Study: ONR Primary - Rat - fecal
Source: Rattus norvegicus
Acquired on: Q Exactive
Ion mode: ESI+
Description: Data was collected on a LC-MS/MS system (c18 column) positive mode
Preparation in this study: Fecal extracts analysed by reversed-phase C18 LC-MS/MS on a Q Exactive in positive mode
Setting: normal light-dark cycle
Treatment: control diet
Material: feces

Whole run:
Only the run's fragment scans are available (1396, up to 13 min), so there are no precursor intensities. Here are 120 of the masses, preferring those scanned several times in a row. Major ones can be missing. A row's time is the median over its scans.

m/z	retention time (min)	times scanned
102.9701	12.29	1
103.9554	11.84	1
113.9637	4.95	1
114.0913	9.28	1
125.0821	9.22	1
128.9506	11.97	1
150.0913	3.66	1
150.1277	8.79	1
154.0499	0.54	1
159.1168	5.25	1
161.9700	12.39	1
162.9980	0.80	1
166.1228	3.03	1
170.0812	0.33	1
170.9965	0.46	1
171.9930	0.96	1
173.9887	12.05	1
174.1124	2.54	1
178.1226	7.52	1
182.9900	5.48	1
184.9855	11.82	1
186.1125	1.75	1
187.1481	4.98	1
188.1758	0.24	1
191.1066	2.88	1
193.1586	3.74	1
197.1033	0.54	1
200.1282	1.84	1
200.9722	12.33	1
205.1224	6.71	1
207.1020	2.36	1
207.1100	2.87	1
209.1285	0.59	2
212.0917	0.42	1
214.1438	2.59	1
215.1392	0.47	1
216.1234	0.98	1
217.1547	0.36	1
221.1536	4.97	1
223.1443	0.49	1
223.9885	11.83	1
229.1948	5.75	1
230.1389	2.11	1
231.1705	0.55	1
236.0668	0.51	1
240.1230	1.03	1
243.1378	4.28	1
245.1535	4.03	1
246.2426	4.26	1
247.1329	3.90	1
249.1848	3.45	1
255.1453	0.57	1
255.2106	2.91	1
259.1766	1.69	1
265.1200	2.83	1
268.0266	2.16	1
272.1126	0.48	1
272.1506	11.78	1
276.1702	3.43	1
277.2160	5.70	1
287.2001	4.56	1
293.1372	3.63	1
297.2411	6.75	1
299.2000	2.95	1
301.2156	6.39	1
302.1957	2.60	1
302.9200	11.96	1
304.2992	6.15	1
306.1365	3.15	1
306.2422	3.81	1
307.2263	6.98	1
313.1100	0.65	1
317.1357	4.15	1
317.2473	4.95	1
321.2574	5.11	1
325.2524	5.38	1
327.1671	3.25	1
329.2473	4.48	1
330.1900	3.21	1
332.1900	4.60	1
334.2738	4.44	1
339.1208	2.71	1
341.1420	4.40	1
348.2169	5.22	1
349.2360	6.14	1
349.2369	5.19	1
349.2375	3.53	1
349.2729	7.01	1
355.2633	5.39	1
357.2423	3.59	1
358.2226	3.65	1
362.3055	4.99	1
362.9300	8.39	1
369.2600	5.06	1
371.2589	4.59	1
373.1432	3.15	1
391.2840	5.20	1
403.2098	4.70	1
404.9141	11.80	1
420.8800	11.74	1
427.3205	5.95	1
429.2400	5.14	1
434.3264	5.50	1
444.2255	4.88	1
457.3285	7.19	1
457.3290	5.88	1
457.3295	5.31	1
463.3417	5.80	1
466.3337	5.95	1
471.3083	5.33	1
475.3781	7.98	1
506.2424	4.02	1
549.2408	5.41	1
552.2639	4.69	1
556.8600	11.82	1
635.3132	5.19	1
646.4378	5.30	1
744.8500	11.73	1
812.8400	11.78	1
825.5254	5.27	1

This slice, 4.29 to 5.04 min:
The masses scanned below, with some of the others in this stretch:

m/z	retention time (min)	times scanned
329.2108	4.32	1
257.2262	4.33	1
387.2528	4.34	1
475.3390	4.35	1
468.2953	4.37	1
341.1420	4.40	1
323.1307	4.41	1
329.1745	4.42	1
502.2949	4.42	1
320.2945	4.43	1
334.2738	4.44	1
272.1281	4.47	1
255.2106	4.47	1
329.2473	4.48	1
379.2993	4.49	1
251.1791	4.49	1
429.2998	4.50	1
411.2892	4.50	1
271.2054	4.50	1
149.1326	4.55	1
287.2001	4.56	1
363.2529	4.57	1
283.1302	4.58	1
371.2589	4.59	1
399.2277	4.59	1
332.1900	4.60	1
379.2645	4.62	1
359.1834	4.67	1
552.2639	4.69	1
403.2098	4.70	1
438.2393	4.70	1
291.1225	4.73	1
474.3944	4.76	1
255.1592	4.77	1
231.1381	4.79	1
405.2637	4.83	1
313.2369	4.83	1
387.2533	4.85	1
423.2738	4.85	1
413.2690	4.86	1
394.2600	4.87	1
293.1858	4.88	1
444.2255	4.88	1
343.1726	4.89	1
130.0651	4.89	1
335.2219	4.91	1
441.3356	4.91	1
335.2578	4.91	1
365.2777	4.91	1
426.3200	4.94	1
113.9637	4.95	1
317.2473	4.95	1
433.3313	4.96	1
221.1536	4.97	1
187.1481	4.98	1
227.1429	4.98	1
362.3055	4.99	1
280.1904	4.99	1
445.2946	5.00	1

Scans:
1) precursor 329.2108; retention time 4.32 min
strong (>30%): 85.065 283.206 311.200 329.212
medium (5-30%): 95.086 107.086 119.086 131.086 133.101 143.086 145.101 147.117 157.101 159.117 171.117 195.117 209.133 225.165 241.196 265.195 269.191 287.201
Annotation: Peaks explained: 311.200 C21H27O2+, 283.206 C20H27O+, 85.065 C5H9O+. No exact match. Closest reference: 3,8,12,16-tetramethyl-7,18-dioxatricyclo[13.3.0.06,8]octadeca-2,11,15-trien-17-one, CC1=CCCC2(C)OC2CCC(C)=CC2OC(=O)C(C)=C2CC1 ([M+H]+ 317.2111), shifted by +12.0000 (+C). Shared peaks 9, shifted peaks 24. Likely C21H28O3, observed as [M+H]+. Treat the relationship as a lead only.

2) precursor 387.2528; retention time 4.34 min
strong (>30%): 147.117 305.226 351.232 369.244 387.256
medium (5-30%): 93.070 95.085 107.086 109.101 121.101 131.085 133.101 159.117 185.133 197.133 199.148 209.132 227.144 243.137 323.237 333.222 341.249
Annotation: Assigned ions: 369.244 C24H33O3+, 351.232 C24H31O2+. Level 3: related to the [M+H-H2O]+ ion of Dehydrocholic acid, CC(CCC(=O)O)C1CCC2C3C(=O)CC4CC(=O)CCC4(C)C3CC(=O)C12C, with +H2 (+2.0157 Da). 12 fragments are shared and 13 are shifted. That gives C24H35O4+. Treat the relationship as a lead only.

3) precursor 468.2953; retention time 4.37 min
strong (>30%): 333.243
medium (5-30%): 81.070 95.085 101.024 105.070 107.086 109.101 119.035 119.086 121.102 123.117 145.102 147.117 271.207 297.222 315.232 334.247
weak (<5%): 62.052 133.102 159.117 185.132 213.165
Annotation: Peaks explained: 333.243 C21H33O3+, 315.232 C21H31O2+, 147.117 C11H15+, 101.024 C4H5O3+. Likely formula C25H38O7 ([M+NH4]+, ion C25H42NO7+). (p = 0.92)

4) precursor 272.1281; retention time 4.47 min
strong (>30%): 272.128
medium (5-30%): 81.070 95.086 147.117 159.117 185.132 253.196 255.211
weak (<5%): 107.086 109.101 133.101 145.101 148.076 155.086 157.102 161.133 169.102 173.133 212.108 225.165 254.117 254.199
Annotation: Likely formula C16H17NO3 ([M+H]+, ion C16H18NO3+). (p = 0.72)

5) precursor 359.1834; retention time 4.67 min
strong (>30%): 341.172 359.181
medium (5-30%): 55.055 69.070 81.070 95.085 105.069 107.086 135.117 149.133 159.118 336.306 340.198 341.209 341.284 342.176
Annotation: Peaks explained: 341.172 C19H26NaO4+, 107.086 C8H11+, 81.070 C6H9+, 69.070 C5H9+. Likely formula C19H28O5 ([M+Na]+, ion C19H28NaO5+). (p = 0.91)

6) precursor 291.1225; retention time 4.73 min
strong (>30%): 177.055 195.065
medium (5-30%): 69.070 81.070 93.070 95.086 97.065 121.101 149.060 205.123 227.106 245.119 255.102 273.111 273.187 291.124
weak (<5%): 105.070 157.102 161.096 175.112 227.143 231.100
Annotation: Peaks explained: 273.111 C16H17O4+, 195.065 C10H11O4+, 177.055 C10H9O3+, 97.065 C6H9O+, 81.070 C6H9+, 69.070 C5H9+. Likely formula C16H18O5 ([M+H]+, ion C16H19O5+). (p = 0.79)

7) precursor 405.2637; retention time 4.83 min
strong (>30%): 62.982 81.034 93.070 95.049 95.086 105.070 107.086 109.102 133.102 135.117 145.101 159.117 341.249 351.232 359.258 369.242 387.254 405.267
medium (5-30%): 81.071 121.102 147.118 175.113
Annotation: Fragment formulas: 387.254 C24H35O4+, 105.070 C8H9+, 95.049 C6H7O+, 81.034 C5H5O+. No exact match. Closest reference: cholic acid, CC(CCC(=O)O)C1CCC2C3C(O)CC4CC(O)CCC4(C)C3CC(O)C12C ([M+H-H2O]+ 391.2843), shifted by +13.9793 (+O -H2). (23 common, 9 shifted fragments) Ion formula C24H37O5+. The link is tentative.

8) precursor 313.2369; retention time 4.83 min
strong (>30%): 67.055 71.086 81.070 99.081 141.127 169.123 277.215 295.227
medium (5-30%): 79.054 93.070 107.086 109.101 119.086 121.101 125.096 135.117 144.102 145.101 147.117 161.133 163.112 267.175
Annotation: Peaks explained: 295.227 C18H31O3+, 141.127 C9H17O+. Ion formula C18H33O4+; adduct and structure open. (p = 1.00)

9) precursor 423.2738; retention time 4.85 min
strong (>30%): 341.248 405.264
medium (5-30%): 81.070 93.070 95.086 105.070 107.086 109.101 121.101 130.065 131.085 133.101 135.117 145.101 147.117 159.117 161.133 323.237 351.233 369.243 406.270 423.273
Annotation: Fragment formulas: 405.264 C24H37O5+, 351.233 C24H31O2+, 341.248 C23H33O2+, 145.101 C11H13+, 95.086 C7H11+, 93.070 C7H9+. Likely formula C24H38O6 ([M+H]+, ion C24H39O6+). (p = 0.94)

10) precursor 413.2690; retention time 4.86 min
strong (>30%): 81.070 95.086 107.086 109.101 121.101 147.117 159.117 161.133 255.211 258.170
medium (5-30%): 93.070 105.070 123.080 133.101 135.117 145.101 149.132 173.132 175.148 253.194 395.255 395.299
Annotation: Assigned ions: 255.211 C19H27+, 161.133 C12H17+. Ion formula C26H37O4+; adduct and structure open. (p = 0.97) Class: Steroids and steroid derivatives.

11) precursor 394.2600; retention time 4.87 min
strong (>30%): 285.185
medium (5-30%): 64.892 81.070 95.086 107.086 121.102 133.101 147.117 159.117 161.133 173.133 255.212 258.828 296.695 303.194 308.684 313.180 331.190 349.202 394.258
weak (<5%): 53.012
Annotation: Peaks explained: 349.202 C20H29O5+, 331.190 C20H27O4+, 285.185 C19H25O2+. Likely formula C22H32O5 ([M+NH4]+, ion C22H36NO5+). (p = 0.94).
Candidates for C22H32O5 [M+NH4]+, with the chance of each:
CCOC1C=C(CCC2(C)C(C)CCC3(C)C(C(=O)O)=CCCC32)C(=O)O1, p=7%
CCOC1OC(=O)C2=C1C1(C)CCC3C(C)(C(=O)O)CCCC3(C)C1CC2 (in silico), p=4%
CCOC12CC3C(CCC4C(C)(C(=O)O)CCCC34C)C(C)C1=CC(=O)O2 (in silico), p=3%
none of these, p=86%

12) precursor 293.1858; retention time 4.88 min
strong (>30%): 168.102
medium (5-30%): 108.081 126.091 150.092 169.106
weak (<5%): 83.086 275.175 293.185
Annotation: Assigned ions: 275.175 C16H23N2O2+, 168.102 C9H14NO2+, 150.092 C9H12NO+, 126.091 C7H12NO+, 108.081 C7H10N+, 83.086 C6H11+. Ion formula C16H25N2O3+; adduct and structure open. (p = 0.98)

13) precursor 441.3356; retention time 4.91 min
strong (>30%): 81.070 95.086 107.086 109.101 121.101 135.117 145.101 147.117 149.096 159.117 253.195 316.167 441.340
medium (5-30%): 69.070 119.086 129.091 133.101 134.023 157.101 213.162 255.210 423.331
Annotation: Fragments: 109.101 C8H13+, 95.086 C7H11+, 81.070 C6H9+. Ion formula C29H45O3+; adduct and structure open. (p = 0.99) Class: Steroids and steroid derivatives.

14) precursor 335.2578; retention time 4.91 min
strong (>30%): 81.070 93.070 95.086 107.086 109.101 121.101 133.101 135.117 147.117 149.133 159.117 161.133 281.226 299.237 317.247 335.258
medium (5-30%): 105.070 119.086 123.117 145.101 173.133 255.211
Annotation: Neutral losses: H4O2 (two waters) to 299.237. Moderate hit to 11-Keto-pregnanediol, C1CC2C3CCC(C(C)O)C3(C)CC(=O)C2C2(C)CCC(O)CC12; C21H34O3 as [M+H]+. The formula is firmer than the structure. (Lipids and lipid-like molecules > Steroids and steroid derivatives)

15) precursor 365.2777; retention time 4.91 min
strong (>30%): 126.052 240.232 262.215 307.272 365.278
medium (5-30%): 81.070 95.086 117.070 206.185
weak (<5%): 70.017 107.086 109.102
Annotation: Fragment formulas: 307.272 C17H36N2NaO+, 126.052 C4H9NNaO2+. [M+Na]+ of C19H38N2O3: Lauramidopropyl betaine, CCCCCCCCCCCC(=O)NCCC[N+](C)(C)CC(=O)[O-], or an isomer much like it. (p = 0.92)

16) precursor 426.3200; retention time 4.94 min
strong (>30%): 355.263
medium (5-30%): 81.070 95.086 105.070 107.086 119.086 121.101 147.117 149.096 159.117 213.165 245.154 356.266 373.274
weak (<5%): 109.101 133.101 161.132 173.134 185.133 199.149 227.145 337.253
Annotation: Peaks explained: 373.274 C24H37O3+, 355.263 C24H35O2+, 213.165 C16H21+, 159.117 C12H15+, 95.086 C7H11+, 81.070 C6H9+. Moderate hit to cholic acid, OC1CCC2(C)C(C1)CC(O)C1C2CC(O)C2(C)C(C(C)CCC(=O)O)CCC12; C24H40O5 as [M+NH4]+. The formula is firmer than the structure.

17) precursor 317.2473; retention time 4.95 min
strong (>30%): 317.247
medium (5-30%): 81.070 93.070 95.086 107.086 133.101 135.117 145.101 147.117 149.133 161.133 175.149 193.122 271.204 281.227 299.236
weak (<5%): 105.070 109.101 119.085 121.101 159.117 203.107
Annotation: Comes out with scan 14, and the two masses fit one molecule, C21H34O3, as [M+H]+ there and [M+H-H2O]+ here. The ion is then C21H33O2+.

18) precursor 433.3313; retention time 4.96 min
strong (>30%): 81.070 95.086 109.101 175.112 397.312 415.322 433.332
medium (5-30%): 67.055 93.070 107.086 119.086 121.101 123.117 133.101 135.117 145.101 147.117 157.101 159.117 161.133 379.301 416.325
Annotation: Assigned product ions: 415.322 C27H43O3+, 175.112 C12H15O+, 95.086 C7H11+. Ion formula C27H45O4+; adduct and structure open. (p = 1.00) Class: Steroids and steroid derivatives.

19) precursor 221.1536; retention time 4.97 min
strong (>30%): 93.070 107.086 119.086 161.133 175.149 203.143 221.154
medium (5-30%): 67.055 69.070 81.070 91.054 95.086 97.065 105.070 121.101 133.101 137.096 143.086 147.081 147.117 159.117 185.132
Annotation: Ion formula C14H21O2+; adduct and structure open. (p = 1.00)

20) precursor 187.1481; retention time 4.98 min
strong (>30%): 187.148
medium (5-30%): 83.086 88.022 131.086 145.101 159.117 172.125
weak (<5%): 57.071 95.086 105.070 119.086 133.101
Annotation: Assigned product ions: 159.117 C12H15+, 145.101 C11H13+, 133.101 C10H13+, 131.086 C10H11+, 119.086 C9H11+, 83.086 C6H11+. Ion formula C14H19+; adduct and structure open. (p = 1.00)

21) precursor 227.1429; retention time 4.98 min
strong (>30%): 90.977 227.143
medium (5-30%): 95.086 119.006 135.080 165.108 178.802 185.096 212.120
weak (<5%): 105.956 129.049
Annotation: Ion formula C16H19O+; adduct and structure open. This scan alone may not settle the call.

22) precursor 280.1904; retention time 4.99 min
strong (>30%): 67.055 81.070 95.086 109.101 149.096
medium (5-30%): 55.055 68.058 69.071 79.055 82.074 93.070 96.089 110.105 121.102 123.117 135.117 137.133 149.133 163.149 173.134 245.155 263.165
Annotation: Fragment formulas: 95.086 C7H11+, 81.070 C6H9+. Tentative composition C16H26NO3+. (p = 0.82)

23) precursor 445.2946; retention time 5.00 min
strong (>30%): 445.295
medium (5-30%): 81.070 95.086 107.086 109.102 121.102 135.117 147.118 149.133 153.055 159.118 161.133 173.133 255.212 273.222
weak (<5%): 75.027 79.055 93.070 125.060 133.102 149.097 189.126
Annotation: Ion formula C27H41O5+; adduct and structure open. (p = 0.96)

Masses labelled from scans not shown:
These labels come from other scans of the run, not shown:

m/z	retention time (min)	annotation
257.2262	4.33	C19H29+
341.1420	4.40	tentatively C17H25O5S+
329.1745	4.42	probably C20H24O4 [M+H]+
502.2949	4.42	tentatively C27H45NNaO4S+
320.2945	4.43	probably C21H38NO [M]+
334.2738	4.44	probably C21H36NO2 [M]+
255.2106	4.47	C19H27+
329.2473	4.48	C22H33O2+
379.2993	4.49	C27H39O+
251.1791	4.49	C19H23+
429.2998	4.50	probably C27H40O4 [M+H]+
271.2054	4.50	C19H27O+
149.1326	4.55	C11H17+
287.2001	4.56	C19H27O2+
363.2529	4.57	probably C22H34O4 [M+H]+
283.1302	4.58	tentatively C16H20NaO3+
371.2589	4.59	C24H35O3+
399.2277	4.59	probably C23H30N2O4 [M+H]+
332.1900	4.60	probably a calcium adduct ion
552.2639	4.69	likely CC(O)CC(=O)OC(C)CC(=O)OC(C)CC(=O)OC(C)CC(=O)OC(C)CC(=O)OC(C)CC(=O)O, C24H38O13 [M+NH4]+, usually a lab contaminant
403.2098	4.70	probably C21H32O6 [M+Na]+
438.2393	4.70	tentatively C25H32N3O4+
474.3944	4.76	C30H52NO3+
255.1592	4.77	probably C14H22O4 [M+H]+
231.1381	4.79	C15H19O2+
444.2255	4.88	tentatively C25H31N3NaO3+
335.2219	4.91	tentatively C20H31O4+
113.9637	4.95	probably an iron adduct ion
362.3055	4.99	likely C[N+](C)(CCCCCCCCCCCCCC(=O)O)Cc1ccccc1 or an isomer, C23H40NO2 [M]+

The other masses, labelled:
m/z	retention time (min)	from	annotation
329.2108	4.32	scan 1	probably C21H28O3 [M+H]+
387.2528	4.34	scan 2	C24H35O4+
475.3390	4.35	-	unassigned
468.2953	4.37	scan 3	probably C25H38O7 [M+NH4]+
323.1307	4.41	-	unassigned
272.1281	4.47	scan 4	probably C16H17NO3 [M+H]+
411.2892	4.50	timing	probably [M+H-H2O]+ of the molecule that gives 429.2998 (C27H40O4)
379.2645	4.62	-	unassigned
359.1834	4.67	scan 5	probably C19H28O5 [M+Na]+
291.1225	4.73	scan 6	probably C16H18O5 [M+H]+
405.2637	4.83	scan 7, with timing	probably [M+H-H2O]+ of the molecule that gives 423.2738 (C24H38O6)
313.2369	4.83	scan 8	C18H33O4+
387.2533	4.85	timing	probably [M+H-2H2O]+ of the molecule that gives 423.2738 (C24H38O6)
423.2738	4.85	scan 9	probably C24H38O6 [M+H]+
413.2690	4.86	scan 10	C26H37O4+
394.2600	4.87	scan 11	probably C22H32O5 [M+NH4]+
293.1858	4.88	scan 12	C16H25N2O3+
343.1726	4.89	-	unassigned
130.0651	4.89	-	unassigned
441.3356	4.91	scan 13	C29H45O3+
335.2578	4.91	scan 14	tentatively 11-Keto-pregnanediol or an isomer, C21H34O3 [M+H]+
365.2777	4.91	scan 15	Lauramidopropyl betaine or an isomer, C19H38N2O3 [M+Na]+, usually a lab contaminant
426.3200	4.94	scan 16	tentatively cholic acid or an isomer, C24H40O5 [M+NH4]+
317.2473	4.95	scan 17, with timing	probably [M+H-H2O]+ of the molecule that gives 335.2578 (tentatively 11-Keto-pregnanediol or an isomer)
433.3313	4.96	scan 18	C27H45O4+
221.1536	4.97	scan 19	C14H21O2+
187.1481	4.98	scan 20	C14H19+
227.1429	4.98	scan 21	probably C16H19O+
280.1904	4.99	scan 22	tentatively C16H26NO3+
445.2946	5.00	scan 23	C27H41O5+

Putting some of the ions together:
- At 4.50 min, 2 masses probably come from one molecule, C27H40O4: 429.2998 [M+H]+ and 411.2892 [M+H-H2O]+.
- At 4.85 min, 3 masses probably come from one molecule, C24H38O6: 423.2738 [M+H]+, 405.2637 [M+H-H2O]+ and 387.2533 [M+H-2H2O]+.
- At 4.91 min, 2 masses probably come from one molecule, tentatively 11-Keto-pregnanediol or an isomer (C21H34O3): 335.2578 [M+H]+ and 317.2473 [M+H-H2O]+.